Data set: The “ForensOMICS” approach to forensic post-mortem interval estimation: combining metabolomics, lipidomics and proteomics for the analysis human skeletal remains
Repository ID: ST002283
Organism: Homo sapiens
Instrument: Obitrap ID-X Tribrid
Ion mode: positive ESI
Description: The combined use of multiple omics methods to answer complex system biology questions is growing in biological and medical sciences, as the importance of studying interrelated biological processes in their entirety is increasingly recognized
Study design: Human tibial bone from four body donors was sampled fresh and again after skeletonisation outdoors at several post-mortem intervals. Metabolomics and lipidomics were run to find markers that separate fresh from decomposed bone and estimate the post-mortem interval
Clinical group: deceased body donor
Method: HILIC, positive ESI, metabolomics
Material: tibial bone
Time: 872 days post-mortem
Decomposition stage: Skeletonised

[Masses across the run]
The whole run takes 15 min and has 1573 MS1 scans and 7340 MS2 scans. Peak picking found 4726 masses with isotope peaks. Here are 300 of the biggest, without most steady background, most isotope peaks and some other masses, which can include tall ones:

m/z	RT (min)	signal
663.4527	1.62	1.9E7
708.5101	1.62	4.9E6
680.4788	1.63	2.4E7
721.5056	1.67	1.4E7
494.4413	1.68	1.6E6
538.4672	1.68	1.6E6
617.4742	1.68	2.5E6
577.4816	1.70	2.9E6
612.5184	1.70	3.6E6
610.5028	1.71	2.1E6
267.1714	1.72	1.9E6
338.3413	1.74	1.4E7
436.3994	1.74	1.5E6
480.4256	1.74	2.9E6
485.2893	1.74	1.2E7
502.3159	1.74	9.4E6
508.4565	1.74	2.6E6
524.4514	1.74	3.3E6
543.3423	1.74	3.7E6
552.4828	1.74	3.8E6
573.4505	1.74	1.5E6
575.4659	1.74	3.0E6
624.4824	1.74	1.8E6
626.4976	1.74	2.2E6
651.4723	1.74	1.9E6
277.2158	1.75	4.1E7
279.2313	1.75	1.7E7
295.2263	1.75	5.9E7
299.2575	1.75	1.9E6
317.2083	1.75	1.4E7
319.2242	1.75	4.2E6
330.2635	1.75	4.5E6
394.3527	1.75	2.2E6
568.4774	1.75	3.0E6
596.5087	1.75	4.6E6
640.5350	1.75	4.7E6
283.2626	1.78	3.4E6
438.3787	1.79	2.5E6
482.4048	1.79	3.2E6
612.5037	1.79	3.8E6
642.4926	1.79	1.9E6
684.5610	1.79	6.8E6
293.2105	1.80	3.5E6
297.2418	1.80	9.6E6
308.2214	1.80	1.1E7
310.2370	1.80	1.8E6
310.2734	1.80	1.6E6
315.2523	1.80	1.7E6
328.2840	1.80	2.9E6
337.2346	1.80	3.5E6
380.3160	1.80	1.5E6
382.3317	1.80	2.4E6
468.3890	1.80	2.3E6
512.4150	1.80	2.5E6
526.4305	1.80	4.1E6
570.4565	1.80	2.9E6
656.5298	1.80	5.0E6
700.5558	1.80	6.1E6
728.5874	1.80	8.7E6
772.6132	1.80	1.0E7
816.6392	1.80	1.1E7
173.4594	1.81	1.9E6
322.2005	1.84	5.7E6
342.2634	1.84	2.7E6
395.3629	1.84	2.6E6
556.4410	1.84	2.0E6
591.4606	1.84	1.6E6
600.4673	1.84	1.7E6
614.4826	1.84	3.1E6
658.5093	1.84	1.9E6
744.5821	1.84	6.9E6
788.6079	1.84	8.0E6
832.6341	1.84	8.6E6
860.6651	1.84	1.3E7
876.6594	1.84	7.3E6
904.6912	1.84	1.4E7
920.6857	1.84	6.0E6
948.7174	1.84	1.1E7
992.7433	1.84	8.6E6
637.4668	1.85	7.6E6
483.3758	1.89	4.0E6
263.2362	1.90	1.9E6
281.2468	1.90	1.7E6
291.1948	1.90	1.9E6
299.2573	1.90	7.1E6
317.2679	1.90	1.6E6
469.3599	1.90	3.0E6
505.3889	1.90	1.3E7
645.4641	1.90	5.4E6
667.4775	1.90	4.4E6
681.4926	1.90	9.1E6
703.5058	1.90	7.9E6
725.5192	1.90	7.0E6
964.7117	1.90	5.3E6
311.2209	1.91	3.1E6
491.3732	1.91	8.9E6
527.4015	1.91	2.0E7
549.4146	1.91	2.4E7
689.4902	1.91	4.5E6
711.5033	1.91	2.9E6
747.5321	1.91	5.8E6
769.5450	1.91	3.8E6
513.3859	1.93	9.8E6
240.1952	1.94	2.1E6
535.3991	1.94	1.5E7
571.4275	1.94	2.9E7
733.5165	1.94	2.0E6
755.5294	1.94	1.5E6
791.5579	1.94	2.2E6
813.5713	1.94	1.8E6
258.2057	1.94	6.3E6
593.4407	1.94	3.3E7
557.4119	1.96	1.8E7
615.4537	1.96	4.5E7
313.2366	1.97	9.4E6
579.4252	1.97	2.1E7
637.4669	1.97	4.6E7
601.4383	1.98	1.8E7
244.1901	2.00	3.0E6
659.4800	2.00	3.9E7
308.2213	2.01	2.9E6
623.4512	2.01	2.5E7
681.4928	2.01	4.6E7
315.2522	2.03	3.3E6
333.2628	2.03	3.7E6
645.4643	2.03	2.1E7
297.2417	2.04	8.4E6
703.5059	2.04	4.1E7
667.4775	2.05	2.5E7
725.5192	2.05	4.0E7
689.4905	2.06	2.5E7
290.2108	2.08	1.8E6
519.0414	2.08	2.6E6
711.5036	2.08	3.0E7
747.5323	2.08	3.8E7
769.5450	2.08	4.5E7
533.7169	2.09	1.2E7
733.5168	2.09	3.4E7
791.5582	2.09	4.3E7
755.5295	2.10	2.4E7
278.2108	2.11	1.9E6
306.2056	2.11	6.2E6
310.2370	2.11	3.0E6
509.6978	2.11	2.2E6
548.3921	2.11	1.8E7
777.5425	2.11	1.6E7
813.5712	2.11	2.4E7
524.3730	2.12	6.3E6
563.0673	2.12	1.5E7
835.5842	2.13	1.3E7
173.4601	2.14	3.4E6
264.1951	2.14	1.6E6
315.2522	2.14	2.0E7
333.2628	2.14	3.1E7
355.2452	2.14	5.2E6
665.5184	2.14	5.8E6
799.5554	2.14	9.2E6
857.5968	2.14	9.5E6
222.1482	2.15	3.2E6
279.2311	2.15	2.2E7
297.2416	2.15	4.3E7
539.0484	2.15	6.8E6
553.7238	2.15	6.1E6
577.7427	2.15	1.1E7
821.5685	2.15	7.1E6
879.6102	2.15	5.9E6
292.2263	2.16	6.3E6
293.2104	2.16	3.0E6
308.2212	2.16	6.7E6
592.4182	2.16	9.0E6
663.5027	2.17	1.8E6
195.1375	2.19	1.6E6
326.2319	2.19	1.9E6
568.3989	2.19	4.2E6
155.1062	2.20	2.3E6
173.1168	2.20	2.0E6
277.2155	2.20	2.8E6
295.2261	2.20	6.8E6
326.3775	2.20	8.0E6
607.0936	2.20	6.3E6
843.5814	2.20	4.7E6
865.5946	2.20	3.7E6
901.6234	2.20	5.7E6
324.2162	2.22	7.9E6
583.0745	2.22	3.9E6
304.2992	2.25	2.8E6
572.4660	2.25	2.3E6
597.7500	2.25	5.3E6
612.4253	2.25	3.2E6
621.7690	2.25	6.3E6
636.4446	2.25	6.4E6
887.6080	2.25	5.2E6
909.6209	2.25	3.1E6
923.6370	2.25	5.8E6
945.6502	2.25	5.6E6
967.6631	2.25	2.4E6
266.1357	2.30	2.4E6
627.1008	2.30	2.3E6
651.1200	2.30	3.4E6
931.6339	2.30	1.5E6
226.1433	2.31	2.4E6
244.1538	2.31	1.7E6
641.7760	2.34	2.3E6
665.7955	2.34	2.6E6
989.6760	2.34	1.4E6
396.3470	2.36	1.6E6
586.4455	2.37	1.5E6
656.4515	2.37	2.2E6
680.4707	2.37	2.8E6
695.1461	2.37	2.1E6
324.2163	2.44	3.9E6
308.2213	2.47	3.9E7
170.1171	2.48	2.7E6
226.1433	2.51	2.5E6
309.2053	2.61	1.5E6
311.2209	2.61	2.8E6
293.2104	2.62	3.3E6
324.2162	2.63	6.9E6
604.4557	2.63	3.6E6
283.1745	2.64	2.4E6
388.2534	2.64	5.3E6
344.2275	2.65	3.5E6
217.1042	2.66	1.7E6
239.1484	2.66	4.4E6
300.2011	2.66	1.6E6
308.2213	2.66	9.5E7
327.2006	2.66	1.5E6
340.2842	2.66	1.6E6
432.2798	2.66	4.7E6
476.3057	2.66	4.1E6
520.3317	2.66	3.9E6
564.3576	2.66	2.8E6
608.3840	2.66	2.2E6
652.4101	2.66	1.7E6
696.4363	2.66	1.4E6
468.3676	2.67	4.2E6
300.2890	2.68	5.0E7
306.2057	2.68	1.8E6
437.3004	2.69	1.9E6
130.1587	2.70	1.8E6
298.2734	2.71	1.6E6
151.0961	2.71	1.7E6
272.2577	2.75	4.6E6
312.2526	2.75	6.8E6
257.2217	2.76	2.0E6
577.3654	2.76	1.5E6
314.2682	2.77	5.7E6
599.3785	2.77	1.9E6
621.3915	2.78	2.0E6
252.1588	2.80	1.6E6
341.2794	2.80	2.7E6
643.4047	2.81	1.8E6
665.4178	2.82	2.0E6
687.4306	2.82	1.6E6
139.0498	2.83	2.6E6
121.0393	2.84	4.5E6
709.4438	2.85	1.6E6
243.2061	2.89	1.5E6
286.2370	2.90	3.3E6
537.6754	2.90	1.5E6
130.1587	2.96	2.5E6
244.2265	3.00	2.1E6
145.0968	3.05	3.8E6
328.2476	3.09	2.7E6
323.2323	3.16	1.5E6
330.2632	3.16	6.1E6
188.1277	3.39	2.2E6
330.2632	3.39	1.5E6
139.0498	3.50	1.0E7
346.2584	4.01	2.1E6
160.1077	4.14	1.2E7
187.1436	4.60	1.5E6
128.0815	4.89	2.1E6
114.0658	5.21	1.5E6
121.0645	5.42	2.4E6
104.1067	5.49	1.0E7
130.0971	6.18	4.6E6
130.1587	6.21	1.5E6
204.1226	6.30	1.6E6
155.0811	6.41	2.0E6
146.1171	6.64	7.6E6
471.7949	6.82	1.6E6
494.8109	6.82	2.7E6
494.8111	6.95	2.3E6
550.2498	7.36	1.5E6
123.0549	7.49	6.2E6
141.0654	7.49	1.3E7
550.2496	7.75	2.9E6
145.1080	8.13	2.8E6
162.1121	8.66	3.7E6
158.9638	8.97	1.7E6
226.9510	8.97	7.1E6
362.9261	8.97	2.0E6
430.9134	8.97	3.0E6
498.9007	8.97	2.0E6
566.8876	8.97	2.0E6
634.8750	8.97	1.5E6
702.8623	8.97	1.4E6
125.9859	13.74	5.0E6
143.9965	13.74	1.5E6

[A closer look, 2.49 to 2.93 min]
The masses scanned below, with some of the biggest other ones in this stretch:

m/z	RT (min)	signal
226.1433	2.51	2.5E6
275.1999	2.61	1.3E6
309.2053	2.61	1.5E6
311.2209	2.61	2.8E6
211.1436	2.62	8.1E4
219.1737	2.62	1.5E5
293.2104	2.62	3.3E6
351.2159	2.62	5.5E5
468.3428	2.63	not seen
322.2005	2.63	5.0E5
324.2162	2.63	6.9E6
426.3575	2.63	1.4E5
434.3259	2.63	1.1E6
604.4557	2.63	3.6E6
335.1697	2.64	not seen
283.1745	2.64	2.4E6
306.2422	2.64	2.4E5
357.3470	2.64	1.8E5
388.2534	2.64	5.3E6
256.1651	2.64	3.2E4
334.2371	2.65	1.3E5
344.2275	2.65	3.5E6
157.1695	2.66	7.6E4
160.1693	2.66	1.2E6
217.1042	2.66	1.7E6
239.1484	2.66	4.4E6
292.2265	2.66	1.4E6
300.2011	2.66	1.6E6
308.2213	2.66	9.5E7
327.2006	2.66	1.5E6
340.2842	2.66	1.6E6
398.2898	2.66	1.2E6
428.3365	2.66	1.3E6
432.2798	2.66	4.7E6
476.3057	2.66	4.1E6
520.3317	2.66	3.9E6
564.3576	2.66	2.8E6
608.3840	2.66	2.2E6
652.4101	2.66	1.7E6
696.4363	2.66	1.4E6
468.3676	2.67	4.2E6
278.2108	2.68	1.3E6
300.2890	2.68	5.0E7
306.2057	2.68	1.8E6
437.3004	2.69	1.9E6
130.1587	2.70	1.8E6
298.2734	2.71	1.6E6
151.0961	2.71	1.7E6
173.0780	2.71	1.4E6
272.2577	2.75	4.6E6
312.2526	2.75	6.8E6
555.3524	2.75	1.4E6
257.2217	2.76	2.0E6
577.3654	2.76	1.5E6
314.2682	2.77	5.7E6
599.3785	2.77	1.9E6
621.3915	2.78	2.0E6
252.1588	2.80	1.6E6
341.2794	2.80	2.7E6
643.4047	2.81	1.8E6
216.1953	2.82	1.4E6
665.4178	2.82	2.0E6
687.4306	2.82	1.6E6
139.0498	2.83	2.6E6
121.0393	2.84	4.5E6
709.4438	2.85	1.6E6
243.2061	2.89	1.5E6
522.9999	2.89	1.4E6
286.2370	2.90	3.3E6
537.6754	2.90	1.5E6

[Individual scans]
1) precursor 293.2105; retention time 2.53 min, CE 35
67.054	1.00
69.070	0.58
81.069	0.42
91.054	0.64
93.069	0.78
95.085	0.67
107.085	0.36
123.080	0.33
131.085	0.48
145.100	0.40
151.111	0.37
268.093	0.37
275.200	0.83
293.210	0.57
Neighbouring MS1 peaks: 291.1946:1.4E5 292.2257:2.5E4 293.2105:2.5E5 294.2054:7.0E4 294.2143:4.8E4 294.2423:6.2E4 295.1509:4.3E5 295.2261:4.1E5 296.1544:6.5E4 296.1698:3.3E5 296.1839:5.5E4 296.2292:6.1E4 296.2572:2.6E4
Composition C18H29O3+; not identified further. May be an in-source fragment. Confidence 1.00.
Fragment ions: m/z 293.210 precursor | m/z 275.200 C18H27O2+ | m/z 151.111 C10H15O+ | m/z 145.100 C11H13+ | m/z 131.085 C10H11+ | m/z 123.080 C8H11O+ | m/z 107.085 C8H11+ | m/z 95.085 C7H11+ | m/z 93.069 C7H9+ | m/z 91.054 C7H7+ | m/z 81.069 C6H9+ | m/z 69.070 C5H9+ | m/z 67.054 C5H7+

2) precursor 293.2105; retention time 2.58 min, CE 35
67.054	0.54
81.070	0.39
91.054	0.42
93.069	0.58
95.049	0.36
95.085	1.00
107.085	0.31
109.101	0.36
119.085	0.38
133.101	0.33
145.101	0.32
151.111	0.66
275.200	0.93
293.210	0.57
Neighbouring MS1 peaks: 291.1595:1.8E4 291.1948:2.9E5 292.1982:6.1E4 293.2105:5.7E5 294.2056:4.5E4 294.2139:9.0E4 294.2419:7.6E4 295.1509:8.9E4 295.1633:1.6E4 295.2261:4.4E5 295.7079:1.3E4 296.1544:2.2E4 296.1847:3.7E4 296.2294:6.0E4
Composition C18H29O3+; not identified further. Confidence 1.00.
Fragment ions: m/z 293.210 precursor | m/z 275.200 C18H27O2+ | m/z 151.111 C10H15O+ | m/z 145.101 C11H13+ | m/z 133.101 C10H13+ | m/z 119.085 C9H11+ | m/z 109.101 C8H13+ | m/z 107.085 C8H11+ | m/z 95.085 C7H11+ | m/z 95.049 C6H7O+ | m/z 93.069 C7H9+ | m/z 91.054 C7H7+ | m/z 81.070 C6H9+ | m/z 67.054 C5H7+

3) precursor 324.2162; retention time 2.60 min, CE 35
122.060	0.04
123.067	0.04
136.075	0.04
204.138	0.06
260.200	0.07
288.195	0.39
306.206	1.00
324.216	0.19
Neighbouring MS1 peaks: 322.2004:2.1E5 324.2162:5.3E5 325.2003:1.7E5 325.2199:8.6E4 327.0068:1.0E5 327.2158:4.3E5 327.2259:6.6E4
Ion C18H30NO4+, likely [M+H]+ of C18H29NO4; structure open. Confidence 0.98.
Fragment ions: m/z 324.216 precursor | m/z 306.206 C18H28NO3+ | m/z 288.195 C18H26NO2+ | m/z 260.200 C17H26NO+ | m/z 204.138 C13H18NO+ | m/z 136.075 C8H10NO+ | m/z 122.060 C7H8NO+

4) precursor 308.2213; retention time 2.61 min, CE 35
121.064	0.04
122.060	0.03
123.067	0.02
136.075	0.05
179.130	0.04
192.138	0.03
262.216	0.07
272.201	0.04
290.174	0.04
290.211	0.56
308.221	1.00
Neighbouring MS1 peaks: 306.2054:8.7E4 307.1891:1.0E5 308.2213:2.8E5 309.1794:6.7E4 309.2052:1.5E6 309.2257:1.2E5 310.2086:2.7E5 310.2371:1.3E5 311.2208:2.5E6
Ion C18H30NO3+, likely [M+H]+ of C18H29NO3; structure open. Confidence 0.96.
Fragment ions: m/z 308.221 precursor | m/z 290.211 C18H28NO2+ | m/z 272.201 C18H26NO+ | m/z 262.216 C17H28NO+ | m/z 192.138 C12H18NO+ | m/z 136.075 C8H10NO+ | m/z 122.060 C7H8NO+ | m/z 121.064 C8H9O+

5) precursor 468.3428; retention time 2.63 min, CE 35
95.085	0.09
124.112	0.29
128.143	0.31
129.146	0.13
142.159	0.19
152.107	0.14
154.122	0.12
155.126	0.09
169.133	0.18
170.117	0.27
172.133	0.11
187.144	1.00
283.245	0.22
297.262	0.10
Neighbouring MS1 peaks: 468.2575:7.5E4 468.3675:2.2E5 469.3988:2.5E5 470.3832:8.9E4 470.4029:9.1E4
Candidate ion formulas, none certain: C25H46N3O5+ 0.10.

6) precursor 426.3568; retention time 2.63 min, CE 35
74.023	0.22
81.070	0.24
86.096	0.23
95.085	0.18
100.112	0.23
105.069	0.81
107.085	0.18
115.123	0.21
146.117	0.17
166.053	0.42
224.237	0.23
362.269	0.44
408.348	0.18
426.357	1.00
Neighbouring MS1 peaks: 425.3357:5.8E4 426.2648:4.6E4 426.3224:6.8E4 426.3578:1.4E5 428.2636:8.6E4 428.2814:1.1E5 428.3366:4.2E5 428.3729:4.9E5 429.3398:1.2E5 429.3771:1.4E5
Composition C25H48NO4+; not identified further. This scan alone may not settle the call. Confidence 0.98.
Fragment ions: m/z 426.357 precursor | m/z 224.237 C15H30N+ | m/z 146.117 C7H16NO2+ | m/z 107.085 C8H11+ | m/z 105.069 C8H9+ | m/z 100.112 C6H14N+ | m/z 95.085 C7H11+ | m/z 86.096 C5H12N+ | m/z 81.070 C6H9+ | m/z 74.023 C2H4NO2+

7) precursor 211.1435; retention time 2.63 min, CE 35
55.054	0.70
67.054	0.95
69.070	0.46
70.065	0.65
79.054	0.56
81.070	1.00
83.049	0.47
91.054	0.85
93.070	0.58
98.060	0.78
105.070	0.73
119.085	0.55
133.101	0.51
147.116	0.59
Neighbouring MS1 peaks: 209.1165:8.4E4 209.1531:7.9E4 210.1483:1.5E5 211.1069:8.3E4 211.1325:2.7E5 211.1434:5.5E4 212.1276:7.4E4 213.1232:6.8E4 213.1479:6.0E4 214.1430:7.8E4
Best ion formula, uncertain: C11H19N2O2+. Confidence 0.86. The spectrum may be mixed.
Fragment ions: m/z 133.101 C10H13+ | m/z 119.085 C9H11+ | m/z 105.070 C8H9+ | m/z 98.060 C5H8NO+ | m/z 93.070 C7H9+ | m/z 91.054 C7H7+ | m/z 83.049 C5H7O+ | m/z 81.070 C6H9+ | m/z 79.054 C6H7+ | m/z 70.065 C4H8N+ | m/z 69.070 C5H9+ | m/z 67.054 C5H7+ | m/z 55.054 C4H7+

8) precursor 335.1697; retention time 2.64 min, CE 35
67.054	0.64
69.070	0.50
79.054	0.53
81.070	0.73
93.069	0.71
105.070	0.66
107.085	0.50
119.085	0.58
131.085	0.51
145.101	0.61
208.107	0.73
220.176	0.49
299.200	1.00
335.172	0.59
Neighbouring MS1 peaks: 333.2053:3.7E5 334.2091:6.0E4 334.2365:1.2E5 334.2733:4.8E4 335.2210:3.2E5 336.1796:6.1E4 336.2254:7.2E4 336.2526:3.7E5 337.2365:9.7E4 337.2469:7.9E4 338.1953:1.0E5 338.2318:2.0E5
Unknown.

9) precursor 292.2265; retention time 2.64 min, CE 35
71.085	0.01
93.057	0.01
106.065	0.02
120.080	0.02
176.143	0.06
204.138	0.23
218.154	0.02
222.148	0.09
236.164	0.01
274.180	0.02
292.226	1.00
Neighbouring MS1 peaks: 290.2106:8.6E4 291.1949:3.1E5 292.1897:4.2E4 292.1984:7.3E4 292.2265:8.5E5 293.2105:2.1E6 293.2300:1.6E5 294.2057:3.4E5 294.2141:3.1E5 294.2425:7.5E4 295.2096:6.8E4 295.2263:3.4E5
Composition C18H30NO2+; not identified further. Confidence 0.99.
Fragment ions: m/z 292.226 precursor | m/z 236.164 C14H22NO2+ | m/z 222.148 C13H20NO2+ | m/z 218.154 C14H20NO+ | m/z 204.138 C13H18NO+ | m/z 176.143 C12H18N+ | m/z 120.080 C8H10N+ | m/z 106.065 C7H8N+ | m/z 71.085 C5H11+

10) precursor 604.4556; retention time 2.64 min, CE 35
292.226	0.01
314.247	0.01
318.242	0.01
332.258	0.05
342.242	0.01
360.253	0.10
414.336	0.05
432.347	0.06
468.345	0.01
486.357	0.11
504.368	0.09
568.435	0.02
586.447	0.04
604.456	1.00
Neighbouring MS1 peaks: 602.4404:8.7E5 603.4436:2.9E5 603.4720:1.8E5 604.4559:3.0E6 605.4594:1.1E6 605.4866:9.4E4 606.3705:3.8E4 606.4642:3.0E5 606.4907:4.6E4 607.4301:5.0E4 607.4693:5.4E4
Best ion formula, uncertain: C36H62NO6+. This ion alone may not settle the call. Confidence 0.65.
Fragment ions: m/z 604.456 precursor | m/z 568.435 C36H58NO4+ | m/z 504.368 C30H50NO5+ | m/z 486.357 C30H48NO4+ | m/z 432.347 C27H46NO3+ | m/z 414.336 C27H44NO2+ | m/z 360.253 C22H34NO3+ | m/z 342.242 C22H32NO2+ | m/z 332.258 C21H34NO2+ | m/z 318.242 C20H32NO2+ | m/z 314.247 C21H32NO+ | m/z 292.226 C18H30NO2+

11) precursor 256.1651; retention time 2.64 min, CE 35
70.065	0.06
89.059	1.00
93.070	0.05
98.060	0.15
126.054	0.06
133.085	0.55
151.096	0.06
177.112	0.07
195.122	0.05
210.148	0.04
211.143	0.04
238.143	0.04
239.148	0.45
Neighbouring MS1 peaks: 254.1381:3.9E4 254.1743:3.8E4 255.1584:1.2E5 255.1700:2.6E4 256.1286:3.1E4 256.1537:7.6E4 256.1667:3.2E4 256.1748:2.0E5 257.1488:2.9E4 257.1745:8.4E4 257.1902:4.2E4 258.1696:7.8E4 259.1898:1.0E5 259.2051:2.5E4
Composition C12H22N3O3+; not identified further. This ion alone may not settle the call. Confidence 0.96.
Fragment ions: m/z 211.143 C11H19N2O2+ | m/z 126.054 C6H8NO2+ | m/z 98.060 C5H8NO+ | m/z 93.070 C7H9+ | m/z 70.065 C4H8N+

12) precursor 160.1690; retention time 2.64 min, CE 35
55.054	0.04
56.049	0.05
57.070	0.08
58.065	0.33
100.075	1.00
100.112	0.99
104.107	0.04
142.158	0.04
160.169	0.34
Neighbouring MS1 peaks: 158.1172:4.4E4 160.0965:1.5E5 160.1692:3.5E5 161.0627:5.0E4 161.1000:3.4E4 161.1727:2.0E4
Ion C9H22NO+, likely [M+H]+ of C9H21NO; structure open. Confidence 0.94.
Structure candidates for C9H21NO [M+H]+, most likely first: 4-[butyl(methyl)amino]butan-2-ol, CCCCN(C)CCC(C)O (in silico), p=0.15 | none of these, p=0.85
Fragment ions: m/z 160.169 precursor | m/z 100.112 C6H14N+ | m/z 58.065 C3H8N+ | m/z 57.070 C4H9+ | m/z 56.049 C3H6N+ | m/z 55.054 C4H7+

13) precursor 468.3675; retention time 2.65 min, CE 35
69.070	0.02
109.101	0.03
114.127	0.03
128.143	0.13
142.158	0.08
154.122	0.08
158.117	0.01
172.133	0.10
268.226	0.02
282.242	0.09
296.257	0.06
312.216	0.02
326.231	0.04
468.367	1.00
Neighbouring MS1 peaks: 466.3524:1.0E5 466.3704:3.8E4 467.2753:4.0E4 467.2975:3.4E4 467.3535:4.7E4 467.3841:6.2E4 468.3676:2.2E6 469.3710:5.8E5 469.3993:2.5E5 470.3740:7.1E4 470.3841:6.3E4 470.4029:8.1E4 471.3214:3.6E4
Best ion formula, uncertain: C27H50NO5+. Confidence 0.81.
Fragment ions: m/z 468.367 precursor | m/z 326.231 C18H32NO4+ | m/z 312.216 C17H30NO4+ | m/z 296.257 C18H34NO2+ | m/z 282.242 C17H32NO2+ | m/z 268.226 C16H30NO2+ | m/z 172.133 C9H18NO2+ | m/z 158.117 C8H16NO2+ | m/z 154.122 C9H16NO+ | m/z 142.158 C9H20N+ | m/z 128.143 C8H18N+ | m/z 114.127 C7H16N+ | m/z 109.101 C8H13+ | m/z 69.070 C5H9+

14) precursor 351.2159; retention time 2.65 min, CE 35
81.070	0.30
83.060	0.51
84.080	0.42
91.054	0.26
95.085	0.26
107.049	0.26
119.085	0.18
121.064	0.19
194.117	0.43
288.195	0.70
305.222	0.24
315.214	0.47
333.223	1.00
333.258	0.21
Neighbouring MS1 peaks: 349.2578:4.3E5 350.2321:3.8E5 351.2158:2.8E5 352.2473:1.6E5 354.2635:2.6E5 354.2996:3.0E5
No confident match or formula.

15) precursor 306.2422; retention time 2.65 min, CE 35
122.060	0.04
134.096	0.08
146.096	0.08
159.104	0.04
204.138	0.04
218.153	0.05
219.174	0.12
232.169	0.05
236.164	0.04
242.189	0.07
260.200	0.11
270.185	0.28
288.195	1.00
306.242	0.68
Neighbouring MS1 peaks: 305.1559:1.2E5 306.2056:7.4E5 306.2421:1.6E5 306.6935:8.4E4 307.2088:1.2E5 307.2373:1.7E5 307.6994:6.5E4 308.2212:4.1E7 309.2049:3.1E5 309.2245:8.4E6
Composition C19H32NO2+; not identified further. This scan alone may not settle the call. The spectrum may be mixed.

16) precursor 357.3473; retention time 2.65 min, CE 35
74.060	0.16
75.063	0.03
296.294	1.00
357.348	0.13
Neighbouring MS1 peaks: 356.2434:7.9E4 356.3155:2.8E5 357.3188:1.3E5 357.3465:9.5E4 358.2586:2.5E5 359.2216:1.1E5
Ion C21H45N2O2+, likely [M+H]+ of C21H44N2O2; structure open. Confidence 0.93.
Structure candidates for C21H44N2O2 [M+H]+, most likely first: 3-(hexadecanoylamino)-N,N-dimethylpropan-1-amine oxide, CCCCCCCCCCCCCCCC(=O)NCCC[N+](C)(C)[O-], p=0.25 | N-[3-(2-hydroxyethylamino)propyl]hexadecanamide, CCCCCCCCCCCCCCCC(=O)NCCCNCCO, p=0.06 | none of these, p=0.69
Fragment ions: m/z 357.348 precursor | m/z 296.294 C19H38NO+ | m/z 74.060 C3H8NO+

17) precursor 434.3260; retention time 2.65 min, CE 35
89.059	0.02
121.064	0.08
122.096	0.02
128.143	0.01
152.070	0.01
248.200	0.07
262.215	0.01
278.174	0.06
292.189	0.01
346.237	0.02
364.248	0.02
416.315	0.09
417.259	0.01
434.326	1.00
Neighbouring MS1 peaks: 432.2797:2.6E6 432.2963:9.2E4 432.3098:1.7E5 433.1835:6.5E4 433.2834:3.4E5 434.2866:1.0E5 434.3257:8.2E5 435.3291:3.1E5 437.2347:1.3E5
Composition C26H44NO4+; not identified further. Confidence 0.97.
Fragment ions: m/z 434.326 precursor | m/z 416.315 C26H42NO3+ | m/z 364.248 C21H34NO4+ | m/z 346.237 C21H32NO3+ | m/z 292.189 C17H26NO3+ | m/z 278.174 C16H24NO3+ | m/z 262.215 C17H28NO+ | m/z 248.200 C16H26NO+ | m/z 152.070 C8H10NO2+ | m/z 128.143 C8H18N+ | m/z 122.096 C8H12N+ | m/z 121.064 C8H9O+

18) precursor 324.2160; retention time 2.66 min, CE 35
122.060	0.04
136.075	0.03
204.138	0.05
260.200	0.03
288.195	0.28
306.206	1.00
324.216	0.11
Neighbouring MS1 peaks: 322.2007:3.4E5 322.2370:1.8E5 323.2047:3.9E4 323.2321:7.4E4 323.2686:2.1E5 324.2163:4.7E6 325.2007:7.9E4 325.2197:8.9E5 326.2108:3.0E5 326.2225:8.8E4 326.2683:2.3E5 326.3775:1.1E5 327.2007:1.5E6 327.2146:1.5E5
Ion C18H30NO4+, likely [M+H]+ of C18H29NO4; structure open. Confidence 0.99.
Fragment ions: m/z 324.216 precursor | m/z 306.206 C18H28NO3+ | m/z 288.195 C18H26NO2+ | m/z 204.138 C13H18NO+ | m/z 122.060 C7H8NO+

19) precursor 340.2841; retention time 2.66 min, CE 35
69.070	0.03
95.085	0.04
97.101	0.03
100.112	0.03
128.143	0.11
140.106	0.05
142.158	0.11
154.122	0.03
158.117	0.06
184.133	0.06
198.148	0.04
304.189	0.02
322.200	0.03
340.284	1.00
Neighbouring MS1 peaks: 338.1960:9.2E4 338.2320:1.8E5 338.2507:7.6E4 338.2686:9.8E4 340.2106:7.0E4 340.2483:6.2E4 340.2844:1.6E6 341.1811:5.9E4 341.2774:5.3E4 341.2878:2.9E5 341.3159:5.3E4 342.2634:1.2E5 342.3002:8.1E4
Best ion formula, uncertain: C20H38NO3+. Confidence 0.78.
Fragment ions: m/z 340.284 precursor | m/z 198.148 C11H20NO2+ | m/z 184.133 C10H18NO2+ | m/z 158.117 C8H16NO2+ | m/z 154.122 C9H16NO+ | m/z 142.158 C9H20N+ | m/z 140.106 C8H14NO+ | m/z 128.143 C8H18N+ | m/z 100.112 C6H14N+ | m/z 97.101 C7H13+ | m/z 95.085 C7H11+ | m/z 69.070 C5H9+

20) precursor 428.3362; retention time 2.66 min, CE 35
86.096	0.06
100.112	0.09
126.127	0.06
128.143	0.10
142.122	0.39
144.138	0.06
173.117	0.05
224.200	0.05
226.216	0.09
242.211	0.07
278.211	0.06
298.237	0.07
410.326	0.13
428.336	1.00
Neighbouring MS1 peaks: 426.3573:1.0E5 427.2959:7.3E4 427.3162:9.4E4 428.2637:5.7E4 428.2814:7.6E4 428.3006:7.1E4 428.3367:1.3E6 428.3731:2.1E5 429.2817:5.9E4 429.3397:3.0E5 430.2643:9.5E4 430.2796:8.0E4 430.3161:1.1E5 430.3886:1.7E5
Best ion formula, uncertain: C24H46NO5+. Confidence 0.76.
Fragment ions: m/z 428.336 precursor | m/z 410.326 C24H44NO4+ | m/z 298.237 C17H32NO3+ | m/z 242.211 C14H28NO2+ | m/z 226.216 C14H28NO+ | m/z 224.200 C14H26NO+ | m/z 173.117 C9H17O3+ | m/z 144.138 C8H18NO+ | m/z 142.122 C8H16NO+ | m/z 128.143 C8H18N+ | m/z 126.127 C8H16N+ | m/z 100.112 C6H14N+ | m/z 86.096 C5H12N+

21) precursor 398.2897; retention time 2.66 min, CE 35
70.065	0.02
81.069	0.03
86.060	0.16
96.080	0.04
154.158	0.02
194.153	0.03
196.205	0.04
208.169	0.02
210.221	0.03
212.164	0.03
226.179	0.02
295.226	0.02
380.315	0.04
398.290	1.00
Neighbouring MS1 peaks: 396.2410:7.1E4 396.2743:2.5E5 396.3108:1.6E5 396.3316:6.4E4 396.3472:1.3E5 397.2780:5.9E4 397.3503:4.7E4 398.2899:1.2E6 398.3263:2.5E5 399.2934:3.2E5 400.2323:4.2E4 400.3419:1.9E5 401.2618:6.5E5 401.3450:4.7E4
Best ion formula, uncertain: C22H40NO5+. Confidence 0.79.
Fragment ions: m/z 398.290 precursor | m/z 295.226 C18H31O3+ | m/z 226.179 C13H24NO2+ | m/z 212.164 C12H22NO2+ | m/z 210.221 C14H28N+ | m/z 208.169 C13H22NO+ | m/z 196.205 C13H26N+ | m/z 194.153 C12H20NO+ | m/z 154.158 C10H20N+ | m/z 96.080 C6H10N+ | m/z 86.060 C4H8NO+ | m/z 81.069 C6H9+ | m/z 70.065 C4H8N+

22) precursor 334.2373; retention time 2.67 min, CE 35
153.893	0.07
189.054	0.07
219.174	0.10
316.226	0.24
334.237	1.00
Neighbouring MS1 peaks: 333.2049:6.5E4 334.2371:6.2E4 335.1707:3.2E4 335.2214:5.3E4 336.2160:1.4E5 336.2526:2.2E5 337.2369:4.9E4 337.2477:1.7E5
Composition C20H32NO3+; not identified further. Confidence 0.92.
Fragment ions: m/z 334.237 precursor | m/z 316.226 C20H30NO2+ | m/z 219.174 C15H23O+

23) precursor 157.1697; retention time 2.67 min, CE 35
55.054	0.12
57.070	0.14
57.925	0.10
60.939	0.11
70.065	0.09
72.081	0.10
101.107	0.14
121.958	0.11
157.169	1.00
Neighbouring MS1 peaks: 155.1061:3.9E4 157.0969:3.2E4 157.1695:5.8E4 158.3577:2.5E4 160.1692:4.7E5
Composition C9H21N2+; not identified further. Confidence 0.97.
Structure candidates for C9H20N2 [M+H]+, most likely first: 5,5,7,7-tetramethyl-1,4-diazepane, CC1(C)CC(C)(C)NCCN1, p=0.12 | none of these, p=0.88
Fragment ions: m/z 157.169 precursor | m/z 101.107 C5H13N2+ | m/z 72.081 C4H10N+ | m/z 70.065 C4H8N+ | m/z 57.070 C4H9+ | m/z 55.054 C4H7+

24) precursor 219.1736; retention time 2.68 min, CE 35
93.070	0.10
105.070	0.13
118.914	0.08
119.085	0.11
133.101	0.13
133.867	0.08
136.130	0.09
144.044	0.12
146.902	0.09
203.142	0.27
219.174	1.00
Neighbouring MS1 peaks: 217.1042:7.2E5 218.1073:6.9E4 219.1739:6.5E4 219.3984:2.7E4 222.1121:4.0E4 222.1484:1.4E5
Composition C15H23O+; not identified further. Confidence 0.96.
Fragment ions: m/z 219.174 precursor | m/z 203.142 C14H19O+ | m/z 133.101 C10H13+ | m/z 119.085 C9H11+ | m/z 105.070 C8H9+ | m/z 93.070 C7H9+

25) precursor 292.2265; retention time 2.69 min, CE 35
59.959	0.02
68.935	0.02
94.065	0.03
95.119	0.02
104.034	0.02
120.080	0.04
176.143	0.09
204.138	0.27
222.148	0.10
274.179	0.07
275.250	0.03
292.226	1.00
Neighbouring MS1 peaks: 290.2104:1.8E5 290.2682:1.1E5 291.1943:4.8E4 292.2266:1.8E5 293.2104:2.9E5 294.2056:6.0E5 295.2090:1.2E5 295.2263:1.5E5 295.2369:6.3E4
Composition C18H30NO2+; not identified further. Confidence 0.99.
Fragment ions: m/z 292.226 precursor | m/z 222.148 C13H20NO2+ | m/z 204.138 C13H18NO+ | m/z 176.143 C12H18N+ | m/z 120.080 C8H10N+ | m/z 94.065 C6H8N+

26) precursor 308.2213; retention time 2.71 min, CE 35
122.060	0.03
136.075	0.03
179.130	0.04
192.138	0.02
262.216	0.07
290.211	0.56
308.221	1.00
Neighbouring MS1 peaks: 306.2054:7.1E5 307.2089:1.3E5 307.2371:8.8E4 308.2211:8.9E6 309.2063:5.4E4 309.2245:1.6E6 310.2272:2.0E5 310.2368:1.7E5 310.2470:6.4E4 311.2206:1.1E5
Ion C18H30NO3+, likely [M+H]+ of C18H29NO3; structure open. Confidence 0.99. Likely class: Pyridines and derivatives.
Fragment ions: m/z 308.221 precursor | m/z 290.211 C18H28NO2+ | m/z 262.216 C17H28NO+ | m/z 136.075 C8H10NO+ | m/z 122.060 C7H8NO+

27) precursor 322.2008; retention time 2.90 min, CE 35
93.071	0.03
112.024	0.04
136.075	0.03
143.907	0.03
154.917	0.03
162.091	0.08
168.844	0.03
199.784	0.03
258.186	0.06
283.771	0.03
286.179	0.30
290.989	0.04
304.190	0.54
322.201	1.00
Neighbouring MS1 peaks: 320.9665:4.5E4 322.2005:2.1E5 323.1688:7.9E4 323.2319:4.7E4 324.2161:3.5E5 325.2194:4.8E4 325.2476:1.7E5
Candidate ion formulas, none certain: C18H28NO4+ 0.91. Top candidate: [M+H]+ of C18H27NO4. Under C18H28NO4+: fragment formulas: 304.190 C18H26NO3+, 286.179 C18H24NO2+, 162.091 C10H12NO+, 136.075 C8H10NO+. Neutral losses: H2O to 304.190, 2 H2O to 286.179, CH2O2 + H2O to 258.186.

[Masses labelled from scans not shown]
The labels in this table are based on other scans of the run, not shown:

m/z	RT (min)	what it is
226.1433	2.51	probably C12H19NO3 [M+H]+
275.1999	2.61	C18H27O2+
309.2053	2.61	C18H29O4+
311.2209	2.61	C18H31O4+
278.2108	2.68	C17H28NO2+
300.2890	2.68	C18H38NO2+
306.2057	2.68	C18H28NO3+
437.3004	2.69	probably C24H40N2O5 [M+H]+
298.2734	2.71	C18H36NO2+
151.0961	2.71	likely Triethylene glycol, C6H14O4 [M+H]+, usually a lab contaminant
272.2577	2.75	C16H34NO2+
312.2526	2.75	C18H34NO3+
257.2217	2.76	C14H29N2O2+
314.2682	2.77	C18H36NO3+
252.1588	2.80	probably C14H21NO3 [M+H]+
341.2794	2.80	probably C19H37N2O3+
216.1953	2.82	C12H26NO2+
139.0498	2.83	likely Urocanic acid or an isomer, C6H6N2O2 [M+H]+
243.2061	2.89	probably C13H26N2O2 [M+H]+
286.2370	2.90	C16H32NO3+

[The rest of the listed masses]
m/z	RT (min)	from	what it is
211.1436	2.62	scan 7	tentatively C11H19N2O2+ (the spectrum may be mixed)
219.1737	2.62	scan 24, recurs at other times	C15H23O+ (perhaps background, or a peak's tail)
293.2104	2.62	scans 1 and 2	C18H29O3+
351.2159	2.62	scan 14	no label
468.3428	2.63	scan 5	no label
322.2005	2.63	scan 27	no label
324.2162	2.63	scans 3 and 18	probably C18H29NO4 [M+H]+, in a PEG-type series, so probably a contaminant
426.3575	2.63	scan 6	probably C25H48NO4+
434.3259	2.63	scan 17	C26H44NO4+
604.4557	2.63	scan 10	tentatively C36H62NO6+
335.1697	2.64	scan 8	no label
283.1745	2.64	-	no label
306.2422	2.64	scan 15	probably C19H32NO2+ (the spectrum may be mixed)
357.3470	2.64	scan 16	probably C21H44N2O2 [M+H]+
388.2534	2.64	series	probably a PEG-type polymer or detergent, one of a series with steps of C2H4O
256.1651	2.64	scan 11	probably C12H22N3O3+
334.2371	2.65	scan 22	C20H32NO3+
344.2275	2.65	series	probably a PEG-type polymer or detergent, one of a series with steps of C2H4O
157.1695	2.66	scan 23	C9H21N2+
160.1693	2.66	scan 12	probably C9H21NO [M+H]+
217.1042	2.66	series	probably a PEG-type polymer or detergent, one of a series with steps of C2H4O
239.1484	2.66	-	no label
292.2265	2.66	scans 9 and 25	C18H30NO2+
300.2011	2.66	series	probably a PEG-type polymer or detergent, one of a series with steps of C2H4O
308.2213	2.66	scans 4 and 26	probably C18H29NO3 [M+H]+
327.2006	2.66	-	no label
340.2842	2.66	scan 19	tentatively C20H38NO3+
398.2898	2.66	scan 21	tentatively C22H40NO5+, in a PEG-type series, so probably a contaminant
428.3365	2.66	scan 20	tentatively C24H46NO5+
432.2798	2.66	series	probably a PEG-type polymer or detergent, one of a series with steps of C2H4O
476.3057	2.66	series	probably a PEG-type polymer or detergent, one of a series with steps of C2H4O
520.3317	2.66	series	probably a PEG-type polymer or detergent, one of a series with steps of C2H4O
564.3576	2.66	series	probably a PEG-type polymer or detergent, one of a series with steps of C2H4O
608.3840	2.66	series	probably a PEG-type polymer or detergent, one of a series with steps of C2H4O
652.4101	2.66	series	probably a PEG-type polymer or detergent, one of a series with steps of C2H4O
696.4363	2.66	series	probably a PEG-type polymer or detergent, one of a series with steps of C2H4O
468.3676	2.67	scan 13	tentatively C27H50NO5+
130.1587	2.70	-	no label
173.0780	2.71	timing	probably [M+Na]+ of the molecule that gives 151.0961 (likely Triethylene glycol), usually a lab contaminant
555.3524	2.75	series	probably a PEG-type polymer or detergent, one of a series with steps of C2H4O
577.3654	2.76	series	probably a PEG-type polymer or detergent, one of a series with steps of C2H4O
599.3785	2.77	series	probably a PEG-type polymer or detergent, one of a series with steps of C2H4O
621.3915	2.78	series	probably a PEG-type polymer or detergent, one of a series with steps of C2H4O
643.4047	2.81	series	probably a PEG-type polymer or detergent, one of a series with steps of C2H4O
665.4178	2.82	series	probably a PEG-type polymer or detergent, one of a series with steps of C2H4O
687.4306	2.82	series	probably a PEG-type polymer or detergent, one of a series with steps of C2H4O
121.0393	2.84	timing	probably [M+H-H2O]+ of the molecule that gives 139.0498 (likely Urocanic acid or an isomer)
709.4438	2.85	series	probably a PEG-type polymer or detergent, one of a series with steps of C2H4O
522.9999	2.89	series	probably a PEG-type polymer or detergent, one of a series with steps of C2H4O
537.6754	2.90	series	probably a PEG-type polymer or detergent, one of a series with steps of C2H4O

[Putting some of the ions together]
- At 2.71 min, 2 masses probably come from one molecule, likely Triethylene glycol (C6H14O4), usually a lab contaminant: 151.0961 [M+H]+ and 173.0780 [M+Na]+.
- At 2.83 min, 2 masses probably come from one molecule, likely Urocanic acid or an isomer (C6H6N2O2): 139.0498 [M+H]+ and 121.0393 [M+H-H2O]+.